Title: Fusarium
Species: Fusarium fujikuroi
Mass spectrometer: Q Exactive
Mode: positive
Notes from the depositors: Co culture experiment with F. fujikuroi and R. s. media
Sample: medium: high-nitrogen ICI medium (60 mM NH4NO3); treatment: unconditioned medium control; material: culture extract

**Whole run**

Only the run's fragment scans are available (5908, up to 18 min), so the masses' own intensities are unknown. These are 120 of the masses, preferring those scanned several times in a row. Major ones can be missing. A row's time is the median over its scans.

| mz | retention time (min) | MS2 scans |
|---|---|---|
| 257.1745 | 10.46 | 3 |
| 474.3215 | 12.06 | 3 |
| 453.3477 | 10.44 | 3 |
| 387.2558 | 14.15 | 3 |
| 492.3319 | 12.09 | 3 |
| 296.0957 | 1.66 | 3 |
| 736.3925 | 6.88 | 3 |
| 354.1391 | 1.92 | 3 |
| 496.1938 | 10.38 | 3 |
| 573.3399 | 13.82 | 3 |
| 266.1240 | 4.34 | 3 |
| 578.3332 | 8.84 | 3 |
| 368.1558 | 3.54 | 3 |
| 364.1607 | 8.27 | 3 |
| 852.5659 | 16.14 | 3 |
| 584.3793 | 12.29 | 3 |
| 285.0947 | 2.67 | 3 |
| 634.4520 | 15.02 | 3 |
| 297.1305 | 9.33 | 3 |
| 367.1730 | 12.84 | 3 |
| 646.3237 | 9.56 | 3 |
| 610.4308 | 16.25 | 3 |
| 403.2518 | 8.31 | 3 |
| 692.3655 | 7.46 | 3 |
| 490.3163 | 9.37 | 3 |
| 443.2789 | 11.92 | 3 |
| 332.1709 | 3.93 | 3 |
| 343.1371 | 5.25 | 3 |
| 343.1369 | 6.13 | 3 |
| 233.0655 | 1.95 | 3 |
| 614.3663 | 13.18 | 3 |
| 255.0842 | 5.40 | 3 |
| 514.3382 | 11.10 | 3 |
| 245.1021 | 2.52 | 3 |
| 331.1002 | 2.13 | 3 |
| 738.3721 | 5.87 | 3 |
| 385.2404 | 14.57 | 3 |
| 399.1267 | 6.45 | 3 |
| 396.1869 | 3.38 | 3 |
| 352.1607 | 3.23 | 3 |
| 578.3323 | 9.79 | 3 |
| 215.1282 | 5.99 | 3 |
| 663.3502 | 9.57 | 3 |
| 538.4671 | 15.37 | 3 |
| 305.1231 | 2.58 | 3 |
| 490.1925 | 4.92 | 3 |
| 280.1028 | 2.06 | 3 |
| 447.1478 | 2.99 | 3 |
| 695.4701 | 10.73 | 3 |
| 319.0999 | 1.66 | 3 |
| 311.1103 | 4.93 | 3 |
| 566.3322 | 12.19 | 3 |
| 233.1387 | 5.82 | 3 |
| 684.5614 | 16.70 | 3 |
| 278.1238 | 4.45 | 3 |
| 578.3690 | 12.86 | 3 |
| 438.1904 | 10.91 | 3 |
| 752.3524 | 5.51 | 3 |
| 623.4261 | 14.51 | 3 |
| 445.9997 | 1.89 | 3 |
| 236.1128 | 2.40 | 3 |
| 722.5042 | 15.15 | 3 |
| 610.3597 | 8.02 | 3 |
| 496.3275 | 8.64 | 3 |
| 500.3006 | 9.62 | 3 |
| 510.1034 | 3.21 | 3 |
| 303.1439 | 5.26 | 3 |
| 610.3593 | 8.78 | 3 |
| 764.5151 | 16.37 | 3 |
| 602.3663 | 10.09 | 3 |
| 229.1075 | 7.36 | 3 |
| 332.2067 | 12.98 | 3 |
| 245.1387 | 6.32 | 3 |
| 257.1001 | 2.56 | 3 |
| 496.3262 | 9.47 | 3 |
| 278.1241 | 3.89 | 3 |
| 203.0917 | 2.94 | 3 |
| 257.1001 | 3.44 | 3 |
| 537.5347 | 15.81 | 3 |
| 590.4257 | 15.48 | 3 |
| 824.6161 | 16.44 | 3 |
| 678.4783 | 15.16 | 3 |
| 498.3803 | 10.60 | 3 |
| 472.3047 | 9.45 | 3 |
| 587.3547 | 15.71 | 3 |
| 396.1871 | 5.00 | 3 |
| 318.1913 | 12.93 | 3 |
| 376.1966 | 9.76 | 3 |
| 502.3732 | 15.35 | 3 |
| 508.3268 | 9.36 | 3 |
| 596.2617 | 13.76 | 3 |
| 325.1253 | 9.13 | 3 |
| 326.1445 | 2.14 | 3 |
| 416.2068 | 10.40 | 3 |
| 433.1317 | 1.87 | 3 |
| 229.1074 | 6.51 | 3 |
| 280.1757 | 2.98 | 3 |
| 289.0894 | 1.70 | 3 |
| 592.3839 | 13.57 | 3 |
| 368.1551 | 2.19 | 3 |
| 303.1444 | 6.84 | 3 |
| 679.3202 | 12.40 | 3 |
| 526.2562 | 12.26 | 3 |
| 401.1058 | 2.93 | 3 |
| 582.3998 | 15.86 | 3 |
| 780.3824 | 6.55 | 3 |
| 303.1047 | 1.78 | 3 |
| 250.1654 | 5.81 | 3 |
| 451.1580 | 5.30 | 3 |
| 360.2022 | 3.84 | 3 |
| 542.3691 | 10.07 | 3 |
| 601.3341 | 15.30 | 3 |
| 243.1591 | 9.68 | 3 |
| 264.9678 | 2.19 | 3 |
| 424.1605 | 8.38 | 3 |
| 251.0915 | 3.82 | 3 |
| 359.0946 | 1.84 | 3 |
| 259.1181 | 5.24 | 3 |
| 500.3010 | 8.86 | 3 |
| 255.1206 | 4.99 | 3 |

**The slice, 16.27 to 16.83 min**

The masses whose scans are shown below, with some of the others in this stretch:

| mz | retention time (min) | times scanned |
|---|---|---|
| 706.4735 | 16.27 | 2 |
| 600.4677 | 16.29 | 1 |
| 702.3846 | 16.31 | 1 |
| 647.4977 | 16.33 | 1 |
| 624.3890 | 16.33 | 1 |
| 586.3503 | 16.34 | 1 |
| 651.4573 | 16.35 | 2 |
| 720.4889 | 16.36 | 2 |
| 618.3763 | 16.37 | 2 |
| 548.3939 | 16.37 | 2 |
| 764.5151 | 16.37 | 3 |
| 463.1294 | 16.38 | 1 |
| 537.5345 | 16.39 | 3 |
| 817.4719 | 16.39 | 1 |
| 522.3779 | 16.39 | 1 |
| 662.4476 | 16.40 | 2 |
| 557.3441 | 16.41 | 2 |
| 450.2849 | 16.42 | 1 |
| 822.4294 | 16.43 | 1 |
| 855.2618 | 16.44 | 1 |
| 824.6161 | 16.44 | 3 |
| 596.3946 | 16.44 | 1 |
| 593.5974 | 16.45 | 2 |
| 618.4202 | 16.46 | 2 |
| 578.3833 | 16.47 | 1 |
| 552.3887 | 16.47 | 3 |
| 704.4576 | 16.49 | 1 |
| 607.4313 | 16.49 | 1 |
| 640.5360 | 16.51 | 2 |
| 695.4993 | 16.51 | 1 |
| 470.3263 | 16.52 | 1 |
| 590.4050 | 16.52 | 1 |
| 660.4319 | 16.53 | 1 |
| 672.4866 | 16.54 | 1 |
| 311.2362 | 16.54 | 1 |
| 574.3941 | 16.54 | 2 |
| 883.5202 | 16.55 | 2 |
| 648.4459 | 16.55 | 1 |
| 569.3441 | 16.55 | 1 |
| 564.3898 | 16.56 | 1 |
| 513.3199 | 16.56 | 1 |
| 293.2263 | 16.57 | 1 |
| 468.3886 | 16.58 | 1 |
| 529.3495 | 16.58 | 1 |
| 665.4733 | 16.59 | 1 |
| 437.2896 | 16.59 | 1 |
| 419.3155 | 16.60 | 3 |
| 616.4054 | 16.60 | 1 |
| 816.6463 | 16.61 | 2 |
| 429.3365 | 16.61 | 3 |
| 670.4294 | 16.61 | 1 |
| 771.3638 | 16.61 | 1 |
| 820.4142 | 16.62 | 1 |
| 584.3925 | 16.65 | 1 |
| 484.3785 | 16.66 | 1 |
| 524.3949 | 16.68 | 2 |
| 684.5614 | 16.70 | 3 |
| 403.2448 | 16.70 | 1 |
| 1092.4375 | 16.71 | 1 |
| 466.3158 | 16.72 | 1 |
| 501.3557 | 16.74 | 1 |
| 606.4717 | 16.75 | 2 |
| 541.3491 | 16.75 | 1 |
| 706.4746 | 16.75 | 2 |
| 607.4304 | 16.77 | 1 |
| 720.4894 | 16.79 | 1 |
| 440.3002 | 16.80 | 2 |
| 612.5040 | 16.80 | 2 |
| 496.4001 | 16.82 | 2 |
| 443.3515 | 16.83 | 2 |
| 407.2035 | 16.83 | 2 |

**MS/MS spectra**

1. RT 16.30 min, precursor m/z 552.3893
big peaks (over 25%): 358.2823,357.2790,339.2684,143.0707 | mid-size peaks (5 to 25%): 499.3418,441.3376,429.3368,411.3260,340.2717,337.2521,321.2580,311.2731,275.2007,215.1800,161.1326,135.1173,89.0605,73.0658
C31H54NO7+; most likely C31H50O7 as [M+NH4]+. No structure assigned.
Chance of each structure for C31H50O7 [M+NH4]+: CC(CCC(=O)O)C1CCC2C3C(O)CC4CC(OC(=O)CCCCCC(=O)O)CCC4(C)C3CCC12C (in silico): 9% | CC(=O)OCCCC(C=O)OC(=O)CCC(C)C1CCC2C3CCC4CC(O)CCC4(C)C3CC(O)C12C: 4% | not listed: 87%
Peak assignments: 499.3418 C31H47O5+ | 441.3376 C29H45O3+ | 429.3368 C28H45O3+ | 411.3260 C28H43O2+ | 357.2790 C24H37O2+ | 311.2731 C23H35+ | 275.2007 C18H27O2+ | 215.1800 C16H23+ | 161.1326 C12H17+ | 135.1173 C10H15+ | 73.0658 C4H9O+

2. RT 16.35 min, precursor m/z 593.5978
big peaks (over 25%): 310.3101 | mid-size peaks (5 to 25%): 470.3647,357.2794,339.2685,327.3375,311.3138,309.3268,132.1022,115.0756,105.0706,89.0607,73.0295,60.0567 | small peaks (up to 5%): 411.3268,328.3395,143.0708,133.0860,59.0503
[M+H]+ of C38H76N2O2; a weak lead is CCCCCCCCCCCCCCCCCC(=O)NCCNC(=O)CCCCCCCCCCCCCCCCC or something close to it. Likely class: Fatty Acyls.
Peak assignments: 327.3375 C20H43N2O+ | 310.3101 C20H40NO+ | 309.3268 C20H41N2+ | 132.1022 C6H14NO2+ | 115.0756 C6H11O2+ | 105.0706 C8H9+ | 73.0295 C3H5O2+ | 59.0503 C3H7O+

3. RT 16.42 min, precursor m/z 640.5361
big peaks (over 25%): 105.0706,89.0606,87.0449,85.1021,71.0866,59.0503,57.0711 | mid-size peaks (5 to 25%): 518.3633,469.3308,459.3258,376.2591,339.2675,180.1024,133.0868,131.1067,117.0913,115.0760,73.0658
C34H74NO9+; most likely C34H70O9 as [M+NH4]+. No structure assigned. Likely class: Organooxygen compounds.
Chance of each structure for C34H70O9 [M+NH4]+: CCCCCCCCCCCCCCCCCCOCCOCCOCCOCCOCCOCCOCCOCCO: 7% | CCCCCCCCCCCCCOCC(C)OCC(C)OCC(C)OCC(C)OCC(C)OCCOCCOCCO: 5% | CCCCCCCCCCCCCCOCC(C)OCC(C)OCC(C)OCC(C)OCCOCCOCCOCCO: 4% | CCCCCCCCCCCCOCC(C)OCC(C)OCC(C)OCC(C)OCC(C)OCC(C)OCCOCCO: 4% | not listed: 80%
Peak assignments: 180.1024 C10H14NO2+ | 131.1067 C7H15O2+ | 117.0913 C6H13O2+ | 115.0760 C6H11O2+ | 105.0706 C8H9+ | 87.0449 C4H7O2+ | 85.1021 C6H13+ | 73.0658 C4H9O+ | 71.0866 C5H11+ | 59.0503 C3H7O+ | 57.0711 C4H9+

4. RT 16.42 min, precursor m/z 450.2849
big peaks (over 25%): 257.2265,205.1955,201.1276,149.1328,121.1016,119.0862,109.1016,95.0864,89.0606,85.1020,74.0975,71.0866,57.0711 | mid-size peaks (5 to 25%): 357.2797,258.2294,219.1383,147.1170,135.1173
Ion formula probably C25H40NO6+.
Peak assignments: 357.2797 C24H37O2+ | 257.2265 C19H29+ | 219.1383 C14H19O2+ | 205.1955 C15H25+ | 201.1276 C14H17O+ | 149.1328 C11H17+ | 147.1170 C11H15+ | 135.1173 C10H15+ | 121.1016 C9H13+ | 119.0862 C9H11+ | 109.1016 C8H13+ | 95.0864 C7H11+ | 85.1020 C6H13+ | 71.0866 C5H11+ | 57.0711 C4H9+

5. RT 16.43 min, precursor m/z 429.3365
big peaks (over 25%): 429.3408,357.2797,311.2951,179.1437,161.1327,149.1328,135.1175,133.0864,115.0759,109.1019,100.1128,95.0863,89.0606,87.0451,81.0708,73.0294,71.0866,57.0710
The ion is C28H45O3+. Likely class: Steroids and steroid derivatives.
Peak assignments: 429.3408 C28H45O3+ precursor | 357.2797 C24H37O2+ | 311.2951 C20H39O2+ | 179.1437 C12H19O+ | 161.1327 C12H17+ | 149.1328 C11H17+ | 135.1175 C10H15+ | 115.0759 C6H11O2+ | 109.1019 C8H13+ | 95.0863 C7H11+ | 87.0451 C4H7O2+ | 81.0708 C6H9+ | 73.0294 C3H5O2+ | 71.0866 C5H11+ | 57.0710 C4H9+

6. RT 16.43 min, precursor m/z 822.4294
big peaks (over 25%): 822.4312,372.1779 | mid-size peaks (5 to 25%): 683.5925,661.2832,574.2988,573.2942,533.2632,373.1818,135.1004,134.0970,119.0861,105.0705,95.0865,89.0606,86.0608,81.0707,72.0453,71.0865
By mass alone: 134.0970 C9H12N+, 119.0861 C9H11+, 105.0705 C8H9+, 95.0865 C7H11+, 89.0606 C4H9O2+, 86.0608 C4H8NO+, 81.0707 C6H9+, 72.0453 C3H6NO+, 71.0865 C5H11+.

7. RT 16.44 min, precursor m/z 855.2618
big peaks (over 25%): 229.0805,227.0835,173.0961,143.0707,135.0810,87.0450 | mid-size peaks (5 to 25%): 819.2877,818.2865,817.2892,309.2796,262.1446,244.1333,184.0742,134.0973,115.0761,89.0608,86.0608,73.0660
Precursor loses HCl to 819.2877. By mass alone: 134.0973 C9H12N+, 115.0761 C6H11O2+, 89.0608 C4H9O2+, 87.0450 C4H7O2+, 86.0608 C4H8NO+. Often a marker: 89.0608 (polyethylene glycol unit); isomers are possible.

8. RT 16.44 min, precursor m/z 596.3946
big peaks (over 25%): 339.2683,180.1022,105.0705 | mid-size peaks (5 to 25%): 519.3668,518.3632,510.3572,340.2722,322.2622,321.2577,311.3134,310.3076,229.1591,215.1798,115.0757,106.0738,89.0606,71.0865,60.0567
C36H54NO6+; most likely C36H53NO6 as [M+H]+. No structure assigned.
Peak assignments: 518.3632 C34H48NO3+ | 510.3572 C32H48NO4+ | 339.2683 C24H35O+ | 321.2577 C24H33+ | 229.1591 C16H21O+ | 215.1798 C16H23+ | 180.1022 C10H14NO2+ | 115.0757 C6H11O2+ | 105.0705 C8H9+ | 71.0865 C5H11+

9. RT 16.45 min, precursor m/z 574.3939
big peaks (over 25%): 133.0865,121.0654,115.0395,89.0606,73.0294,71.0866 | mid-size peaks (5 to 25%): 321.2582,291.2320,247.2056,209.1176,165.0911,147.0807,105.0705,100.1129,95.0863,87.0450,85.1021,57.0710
Ion formula probably C30H56NO9+.
Peak assignments: 291.2320 C19H31O2+ | 247.2056 C17H27O+ | 209.1176 C12H17O3+ | 165.0911 C10H13O2+ | 147.0807 C10H11O+ | 133.0865 C6H13O3+ | 121.0654 C8H9O+ | 115.0395 C5H7O3+ | 105.0705 C8H9+ | 95.0863 C7H11+ | 89.0606 C4H9O2+ | 87.0450 C4H7O2+ | 85.1021 C6H13+ | 73.0294 C3H5O2+ | 71.0866 C5H11+ | 57.0710 C4H9+

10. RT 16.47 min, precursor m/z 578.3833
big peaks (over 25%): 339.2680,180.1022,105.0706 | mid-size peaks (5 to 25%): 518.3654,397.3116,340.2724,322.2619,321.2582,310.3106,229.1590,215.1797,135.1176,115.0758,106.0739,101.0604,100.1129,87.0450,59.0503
Elutes with scan 8, and together they fit one molecule, C36H53NO6, as [M+H]+ there and [M+H-H2O]+ here. That would make the ion C36H52NO5+.
Peak assignments: 518.3654 C34H48NO3+ | 397.3116 C27H41O2+ | 339.2680 C24H35O+ | 321.2582 C24H33+ | 310.3106 C20H40NO+ | 229.1590 C16H21O+ | 215.1797 C16H23+ | 180.1022 C10H14NO2+ | 135.1176 C10H15+ | 115.0758 C6H11O2+ | 105.0706 C8H9+ | 101.0604 C5H9O2+ | 100.1129 C6H14N+ | 87.0450 C4H7O2+ | 59.0503 C3H7O+

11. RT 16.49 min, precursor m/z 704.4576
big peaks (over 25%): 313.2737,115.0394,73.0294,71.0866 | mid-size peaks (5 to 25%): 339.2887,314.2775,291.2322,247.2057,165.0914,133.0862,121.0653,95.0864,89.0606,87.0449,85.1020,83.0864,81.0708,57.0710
C36H66NO12+; most likely C36H62O12 as [M+NH4]+. No structure assigned.
Peak assignments: 313.2737 C19H37O3+ | 291.2322 C19H31O2+ | 247.2057 C17H27O+ | 165.0914 C10H13O2+ | 133.0862 C6H13O3+ | 121.0653 C8H9O+ | 115.0394 C5H7O3+ | 95.0864 C7H11+ | 89.0606 C4H9O2+ | 87.0449 C4H7O2+ | 85.1020 C6H13+ | 83.0864 C6H11+ | 81.0708 C6H9+ | 73.0294 C3H5O2+ | 71.0866 C5H11+ | 57.0710 C4H9+

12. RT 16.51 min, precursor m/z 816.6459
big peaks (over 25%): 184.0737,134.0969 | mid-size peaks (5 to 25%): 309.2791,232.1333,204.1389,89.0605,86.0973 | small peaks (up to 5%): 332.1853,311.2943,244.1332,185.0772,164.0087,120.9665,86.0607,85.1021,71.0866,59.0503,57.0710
PC 38:1, C46H90NO8P, [M+H]+; phosphatidylcholine by its class-specific fragments.
Peak assignments: 309.2791 C20H37O2+ | 232.1333 C14H18NO2+ | 204.1389 C13H18NO+ | 184.0737 C5H15NO4P+ | 134.0969 C9H12N+ | 86.0973 C5H12N+

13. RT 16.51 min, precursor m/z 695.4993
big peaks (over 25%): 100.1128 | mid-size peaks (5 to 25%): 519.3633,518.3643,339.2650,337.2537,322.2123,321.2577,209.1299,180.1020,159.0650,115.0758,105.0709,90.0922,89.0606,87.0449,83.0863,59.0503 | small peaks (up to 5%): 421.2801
By mass alone: 105.0709 C8H9+, 100.1128 C6H14N+, 90.0922 C4H12NO+, 89.0606 C4H9O2+, 87.0449 C4H7O2+, 83.0863 C6H11+, 59.0503 C3H7O+. Tentative formulas, best first: C42H67N2O6+ 0.13.

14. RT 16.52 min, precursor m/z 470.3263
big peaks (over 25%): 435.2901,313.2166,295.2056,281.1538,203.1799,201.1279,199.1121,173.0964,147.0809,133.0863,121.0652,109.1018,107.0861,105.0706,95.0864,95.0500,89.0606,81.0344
Ion formula probably C29H44NO4+.
Peak assignments: 435.2901 C29H39O3+ | 313.2166 C21H29O2+ | 295.2056 C21H27O+ | 281.1538 C19H21O2+ | 203.1799 C15H23+ | 201.1279 C14H17O+ | 199.1121 C14H15O+ | 173.0964 C12H13O+ | 147.0809 C10H11O+ | 121.0652 C8H9O+ | 109.1018 C8H13+ | 107.0861 C8H11+ | 105.0706 C8H9+ | 95.0864 C7H11+ | 95.0500 C6H7O+ | 81.0344 C5H5O+

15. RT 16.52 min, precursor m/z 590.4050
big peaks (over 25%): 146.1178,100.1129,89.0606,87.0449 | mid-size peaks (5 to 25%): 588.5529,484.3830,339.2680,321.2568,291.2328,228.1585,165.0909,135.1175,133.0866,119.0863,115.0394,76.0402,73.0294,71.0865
C34H56NO7+; most likely C34H55NO7 as [M+H]+. No structure assigned.
Peak assignments: 484.3830 C31H50NO3+ | 339.2680 C24H35O+ | 291.2328 C19H31O2+ | 165.0909 C10H13O2+ | 146.1178 C7H16NO2+ | 135.1175 C10H15+ | 119.0863 C9H11+ | 115.0394 C5H7O3+ | 100.1129 C6H14N+ | 87.0449 C4H7O2+ | 76.0402 C2H6NO2+ | 73.0294 C3H5O2+ | 71.0865 C5H11+

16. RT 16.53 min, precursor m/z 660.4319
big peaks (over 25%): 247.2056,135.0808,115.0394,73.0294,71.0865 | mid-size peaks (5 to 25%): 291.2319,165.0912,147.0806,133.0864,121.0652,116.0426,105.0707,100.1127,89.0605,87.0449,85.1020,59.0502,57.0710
C34H62NO11+; most likely C34H58O11 as [M+NH4]+. No structure assigned.
Peak assignments: 291.2319 C19H31O2+ | 247.2056 C17H27O+ | 165.0912 C10H13O2+ | 147.0806 C10H11O+ | 135.0808 C9H11O+ | 133.0864 C6H13O3+ | 121.0652 C8H9O+ | 115.0394 C5H7O3+ | 105.0707 C8H9+ | 89.0605 C4H9O2+ | 87.0449 C4H7O2+ | 85.1020 C6H13+ | 73.0294 C3H5O2+ | 71.0865 C5H11+ | 59.0502 C3H7O+ | 57.0710 C4H9+

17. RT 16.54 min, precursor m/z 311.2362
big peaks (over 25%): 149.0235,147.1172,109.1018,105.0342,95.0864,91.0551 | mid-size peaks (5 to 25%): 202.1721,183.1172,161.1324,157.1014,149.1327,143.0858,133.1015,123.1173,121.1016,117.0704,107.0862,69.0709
Level 4: C22H31O+.
Peak assignments: 202.1721 C15H22+• | 183.1172 C14H15+ | 161.1324 C12H17+ | 157.1014 C12H13+ | 149.1327 C11H17+ | 147.1172 C11H15+ | 143.0858 C11H11+ | 133.1015 C10H13+ | 123.1173 C9H15+ | 121.1016 C9H13+ | 117.0704 C9H9+ | 109.1018 C8H13+ | 107.0862 C8H11+ | 105.0342 C7H5O+ | 95.0864 C7H11+ | 91.0551 C7H7+ | 69.0709 C5H9+

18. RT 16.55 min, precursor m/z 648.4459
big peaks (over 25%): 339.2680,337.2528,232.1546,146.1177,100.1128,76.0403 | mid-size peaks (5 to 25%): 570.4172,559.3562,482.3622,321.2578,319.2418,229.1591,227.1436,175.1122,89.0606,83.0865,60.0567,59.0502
Ion formula probably C37H62NO8+.
Peak assignments: 570.4172 C35H56NO5+ | 339.2680 C24H35O+ | 337.2528 C24H33O+ | 321.2578 C24H33+ | 319.2418 C24H31+ | 232.1546 C11H22NO4+ | 229.1591 C16H21O+ | 227.1436 C16H19O+ | 175.1122 C12H15O+ | 146.1177 C7H16NO2+ | 100.1128 C6H14N+ | 83.0865 C6H11+ | 76.0403 C2H6NO2+ | 59.0502 C3H7O+

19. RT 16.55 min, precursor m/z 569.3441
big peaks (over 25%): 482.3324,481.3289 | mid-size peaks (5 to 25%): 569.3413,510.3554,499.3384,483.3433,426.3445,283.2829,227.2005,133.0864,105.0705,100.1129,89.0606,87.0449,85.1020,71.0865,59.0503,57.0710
By mass alone: 105.0705 C8H9+, 100.1129 C6H14N+, 89.0606 C4H9O2+, 87.0449 C4H7O2+, 85.1020 C6H13+, 71.0865 C5H11+, 59.0503 C3H7O+, 57.0710 C4H9+. Often a marker: 89.0606 (polyethylene glycol unit); isomers are possible. Tentative formulas, best first: C29H49N2O9+ 0.11.

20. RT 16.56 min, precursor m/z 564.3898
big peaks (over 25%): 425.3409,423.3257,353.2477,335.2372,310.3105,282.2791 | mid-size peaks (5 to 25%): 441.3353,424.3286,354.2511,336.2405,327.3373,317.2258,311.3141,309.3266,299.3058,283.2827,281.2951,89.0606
By mass alone: 89.0606 C4H9O2+.

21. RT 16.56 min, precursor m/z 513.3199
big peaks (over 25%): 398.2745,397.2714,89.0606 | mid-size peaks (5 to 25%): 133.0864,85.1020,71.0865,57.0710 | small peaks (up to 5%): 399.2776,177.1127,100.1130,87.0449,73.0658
By mass alone: 89.0606 C4H9O2+, 85.1020 C6H13+, 71.0865 C5H11+, 57.0710 C4H9+. Often a marker: 89.0606 (polyethylene glycol unit); isomers are possible.

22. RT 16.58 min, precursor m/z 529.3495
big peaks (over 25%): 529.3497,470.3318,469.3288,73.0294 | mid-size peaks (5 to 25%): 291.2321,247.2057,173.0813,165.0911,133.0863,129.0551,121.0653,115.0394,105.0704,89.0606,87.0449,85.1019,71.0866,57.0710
C30H50NaO6+; most likely C30H50O6 as [M+Na]+. No structure assigned.
Peak assignments: 529.3497 C30H50NaO6+ precursor | 469.3288 C28H46NaO4+ | 247.2057 C17H27O+ | 173.0813 C8H13O4+ | 165.0911 C10H13O2+ | 129.0551 C6H9O3+ | 121.0653 C8H9O+ | 115.0394 C5H7O3+ | 105.0704 C8H9+ | 87.0449 C4H7O2+ | 85.1019 C6H13+ | 73.0294 C3H5O2+ | 71.0866 C5H11+ | 57.0710 C4H9+

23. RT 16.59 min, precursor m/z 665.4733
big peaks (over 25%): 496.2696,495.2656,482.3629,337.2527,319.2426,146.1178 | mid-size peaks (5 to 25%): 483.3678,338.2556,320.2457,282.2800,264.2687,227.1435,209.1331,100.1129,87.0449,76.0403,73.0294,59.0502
Ion formula probably C37H65N2O8+. This ion alone may not settle the call.
Peak assignments: 482.3629 C28H50O6+• | 337.2527 C24H33O+ | 319.2426 C24H31+ | 282.2800 C18H36NO+ | 264.2687 C18H34N+ | 227.1435 C16H19O+ | 209.1331 C16H17+ | 146.1178 C7H16NO2+ | 100.1129 C6H14N+ | 87.0449 C4H7O2+ | 76.0403 C2H6NO2+ | 73.0294 C3H5O2+ | 59.0502 C3H7O+

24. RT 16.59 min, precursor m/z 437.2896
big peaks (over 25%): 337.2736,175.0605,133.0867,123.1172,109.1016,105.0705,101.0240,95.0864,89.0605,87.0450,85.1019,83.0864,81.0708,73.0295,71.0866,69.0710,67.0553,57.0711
Ion formula probably C25H41O6+.
Peak assignments: 337.2736 C21H37O3+ | 175.0605 C7H11O5+ | 123.1172 C9H15+ | 109.1016 C8H13+ | 105.0705 C8H9+ | 101.0240 C4H5O3+ | 95.0864 C7H11+ | 87.0450 C4H7O2+ | 85.1019 C6H13+ | 83.0864 C6H11+ | 81.0708 C6H9+ | 73.0295 C3H5O2+ | 71.0866 C5H11+ | 69.0710 C5H9+ | 67.0553 C5H7+ | 57.0711 C4H9+

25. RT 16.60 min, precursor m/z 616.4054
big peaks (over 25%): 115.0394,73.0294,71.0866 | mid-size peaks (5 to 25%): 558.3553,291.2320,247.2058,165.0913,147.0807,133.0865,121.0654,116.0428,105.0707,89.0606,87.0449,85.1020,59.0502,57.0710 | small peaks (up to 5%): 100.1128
C32H58NO10+; most likely C32H54O10 as [M+NH4]+. No structure assigned.
Peak assignments: 291.2320 C19H31O2+ | 247.2058 C17H27O+ | 165.0913 C10H13O2+ | 147.0807 C10H11O+ | 133.0865 C6H13O3+ | 121.0654 C8H9O+ | 115.0394 C5H7O3+ | 105.0707 C8H9+ | 89.0606 C4H9O2+ | 87.0449 C4H7O2+ | 85.1020 C6H13+ | 73.0294 C3H5O2+ | 71.0866 C5H11+ | 59.0502 C3H7O+ | 57.0710 C4H9+

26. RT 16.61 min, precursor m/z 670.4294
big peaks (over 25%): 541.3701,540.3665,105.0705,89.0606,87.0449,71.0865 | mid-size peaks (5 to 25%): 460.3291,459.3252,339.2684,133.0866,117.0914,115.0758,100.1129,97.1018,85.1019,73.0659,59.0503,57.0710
Ion formula probably C37H61NNaO8+. This ion alone may not settle the call.
Peak assignments: 540.3665 C31H51NNaO5+ | 459.3252 C30H44NaO2+ | 117.0914 C6H13O2+ | 115.0758 C6H11O2+ | 105.0705 C8H9+ | 100.1129 C6H14N+ | 97.1018 C7H13+ | 87.0449 C4H7O2+ | 85.1019 C6H13+ | 73.0659 C4H9O+ | 71.0865 C5H11+ | 59.0503 C3H7O+ | 57.0710 C4H9+

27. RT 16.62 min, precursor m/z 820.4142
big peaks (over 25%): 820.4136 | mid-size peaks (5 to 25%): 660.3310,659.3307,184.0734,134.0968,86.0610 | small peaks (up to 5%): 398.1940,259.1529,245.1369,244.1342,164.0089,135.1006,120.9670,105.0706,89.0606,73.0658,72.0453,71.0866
By mass alone: 134.0968 C9H12N+, 105.0706 C8H9+, 89.0606 C4H9O2+, 86.0610 C4H8NO+, 73.0658 C4H9O+, 72.0453 C3H6NO+, 71.0866 C5H11+. Often a marker: 89.0606 (polyethylene glycol unit); isomers are possible.

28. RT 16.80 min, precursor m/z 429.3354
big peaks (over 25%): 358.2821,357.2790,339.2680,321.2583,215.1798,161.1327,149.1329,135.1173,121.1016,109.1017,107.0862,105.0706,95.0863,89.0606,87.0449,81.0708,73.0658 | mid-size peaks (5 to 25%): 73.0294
Level 3: related to the [M+H-H2O]+ ion of ChenoDeoxyCholic acid, CC(CCC(=O)O)C1CCC2C3C(O)CC4CC(O)CCC4(C)C3CCC12C, with +C4H6 (+54.0470 Da). Ion formula C28H45O3+. Treat the relationship as a lead only.
Peak assignments: 357.2790 C24H37O2+ | 339.2680 C24H35O+ | 215.1798 C16H23+ | 161.1327 C12H17+ | 149.1329 C11H17+ | 135.1173 C10H15+ | 121.1016 C9H13+ | 109.1017 C8H13+ | 107.0862 C8H11+ | 105.0706 C8H9+ | 95.0863 C7H11+ | 81.0708 C6H9+

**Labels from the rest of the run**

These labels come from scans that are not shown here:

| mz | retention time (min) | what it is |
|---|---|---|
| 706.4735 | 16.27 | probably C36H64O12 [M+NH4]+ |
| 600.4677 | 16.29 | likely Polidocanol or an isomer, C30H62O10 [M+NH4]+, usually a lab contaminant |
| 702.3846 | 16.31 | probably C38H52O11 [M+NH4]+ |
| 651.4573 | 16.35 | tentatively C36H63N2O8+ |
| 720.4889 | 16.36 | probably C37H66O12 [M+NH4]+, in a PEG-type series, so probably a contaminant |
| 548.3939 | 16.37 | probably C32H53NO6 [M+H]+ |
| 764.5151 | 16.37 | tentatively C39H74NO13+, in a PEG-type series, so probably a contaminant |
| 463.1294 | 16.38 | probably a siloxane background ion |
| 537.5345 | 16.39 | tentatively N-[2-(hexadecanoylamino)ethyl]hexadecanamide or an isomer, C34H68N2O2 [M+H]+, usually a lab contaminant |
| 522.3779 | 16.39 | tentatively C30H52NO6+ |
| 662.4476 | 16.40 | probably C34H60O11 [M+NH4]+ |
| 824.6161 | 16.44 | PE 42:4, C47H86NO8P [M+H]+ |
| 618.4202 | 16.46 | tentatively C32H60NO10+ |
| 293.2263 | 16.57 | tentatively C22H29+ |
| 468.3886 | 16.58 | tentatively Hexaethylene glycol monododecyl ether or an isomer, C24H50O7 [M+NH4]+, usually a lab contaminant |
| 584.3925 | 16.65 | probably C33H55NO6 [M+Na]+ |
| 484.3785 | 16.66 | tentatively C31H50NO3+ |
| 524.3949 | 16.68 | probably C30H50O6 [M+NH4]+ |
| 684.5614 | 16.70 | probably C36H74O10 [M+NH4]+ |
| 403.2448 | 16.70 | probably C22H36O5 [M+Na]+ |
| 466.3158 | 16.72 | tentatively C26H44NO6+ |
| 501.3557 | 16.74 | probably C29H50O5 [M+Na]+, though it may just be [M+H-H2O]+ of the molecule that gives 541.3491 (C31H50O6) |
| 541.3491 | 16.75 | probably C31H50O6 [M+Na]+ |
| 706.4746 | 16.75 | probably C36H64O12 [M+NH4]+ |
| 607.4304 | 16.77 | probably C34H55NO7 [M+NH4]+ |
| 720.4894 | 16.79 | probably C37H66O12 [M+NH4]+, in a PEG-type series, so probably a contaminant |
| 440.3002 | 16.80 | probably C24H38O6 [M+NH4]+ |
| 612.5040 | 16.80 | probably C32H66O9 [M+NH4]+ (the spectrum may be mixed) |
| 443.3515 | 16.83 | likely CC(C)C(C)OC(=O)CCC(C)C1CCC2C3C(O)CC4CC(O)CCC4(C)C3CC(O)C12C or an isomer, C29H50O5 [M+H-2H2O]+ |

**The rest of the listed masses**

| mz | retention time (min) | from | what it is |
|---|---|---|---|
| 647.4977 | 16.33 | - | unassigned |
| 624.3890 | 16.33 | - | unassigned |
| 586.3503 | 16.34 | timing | probably [M+K]+ of the molecule that gives 548.3939 (C32H53NO6) |
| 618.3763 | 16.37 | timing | probably [M+Na]+ of the molecule that gives 596.3946 (C36H53NO6) |
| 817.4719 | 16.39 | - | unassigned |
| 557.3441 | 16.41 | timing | probably [M+Na]+ of the molecule that gives 552.3887 (C31H50O7) |
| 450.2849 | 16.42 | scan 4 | tentatively C25H40NO6+ |
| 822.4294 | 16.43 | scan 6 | unassigned |
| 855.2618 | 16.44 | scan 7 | unassigned |
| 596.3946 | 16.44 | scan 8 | probably C36H53NO6 [M+H]+ |
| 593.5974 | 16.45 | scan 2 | tentatively CCCCCCCCCCCCCCCCCC(=O)NCCNC(=O)CCCCCCCCCCCCCCCCC or an isomer, C38H76N2O2 [M+H]+, usually a lab contaminant |
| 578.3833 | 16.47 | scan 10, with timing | probably [M+H-H2O]+ of the molecule that gives 596.3946 (C36H53NO6) |
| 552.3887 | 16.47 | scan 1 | probably C31H50O7 [M+NH4]+ |
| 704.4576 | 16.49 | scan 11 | probably C36H62O12 [M+NH4]+ |
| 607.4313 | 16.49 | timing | probably [M+NH4]+ of the molecule that gives 590.4050 (C34H55NO7) |
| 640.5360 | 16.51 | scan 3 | probably C34H70O9 [M+NH4]+ |
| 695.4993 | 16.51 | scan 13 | unassigned |
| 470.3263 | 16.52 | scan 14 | tentatively C29H44NO4+ |
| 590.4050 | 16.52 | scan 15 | probably C34H55NO7 [M+H]+ |
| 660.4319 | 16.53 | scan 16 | probably C34H58O11 [M+NH4]+ |
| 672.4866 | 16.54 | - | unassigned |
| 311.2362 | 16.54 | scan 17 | C22H31O+ |
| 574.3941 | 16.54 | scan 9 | tentatively C30H56NO9+ |
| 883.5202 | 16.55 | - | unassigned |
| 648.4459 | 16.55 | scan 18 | tentatively C37H62NO8+ |
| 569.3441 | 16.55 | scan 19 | unassigned |
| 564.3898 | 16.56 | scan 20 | unassigned |
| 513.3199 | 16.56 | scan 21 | unassigned |
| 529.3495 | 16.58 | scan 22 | probably C30H50O6 [M+Na]+ |
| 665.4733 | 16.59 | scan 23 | tentatively C37H65N2O8+ |
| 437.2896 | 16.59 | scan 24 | tentatively C25H41O6+ |
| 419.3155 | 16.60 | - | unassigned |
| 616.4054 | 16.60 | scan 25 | probably C32H54O10 [M+NH4]+ |
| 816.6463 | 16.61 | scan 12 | PC 38:1, C46H90NO8P [M+H]+ |
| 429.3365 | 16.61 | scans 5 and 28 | C28H45O3+ |
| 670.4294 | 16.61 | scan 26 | tentatively C37H61NNaO8+ |
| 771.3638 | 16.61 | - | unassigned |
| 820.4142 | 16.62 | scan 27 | unassigned |
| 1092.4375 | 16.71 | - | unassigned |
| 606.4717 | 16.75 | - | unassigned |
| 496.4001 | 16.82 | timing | probably [M+NH4]+ of the molecule that gives 443.3515 (C29H50O5) |
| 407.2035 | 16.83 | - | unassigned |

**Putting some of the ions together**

- At 16.37 min, 2 masses probably come from one molecule, C32H53NO6: 548.3939 [M+H]+ and 586.3503 [M+K]+.
- At 16.44 min, 3 masses probably come from one molecule, C36H53NO6: 596.3946 [M+H]+, 618.3763 [M+Na]+ and 578.3833 [M+H-H2O]+.
- At 16.47 min, 2 masses probably come from one molecule, C31H50O7: 552.3887 [M+NH4]+ and 557.3441 [M+Na]+.
- At 16.52 min, 2 masses probably come from one molecule, C34H55NO7: 590.4050 [M+H]+ and 607.4313 [M+NH4]+.
- At 16.83 min, 2 masses probably come from one molecule, likely CC(C)C(C)OC(=O)CCC(C)C1CCC2C3C(O)CC4CC(O)CCC4(C)C3CC(O)C12C or an isomer (C29H50O5): 443.3515 [M+H-2H2O]+ and 496.4001 [M+NH4]+.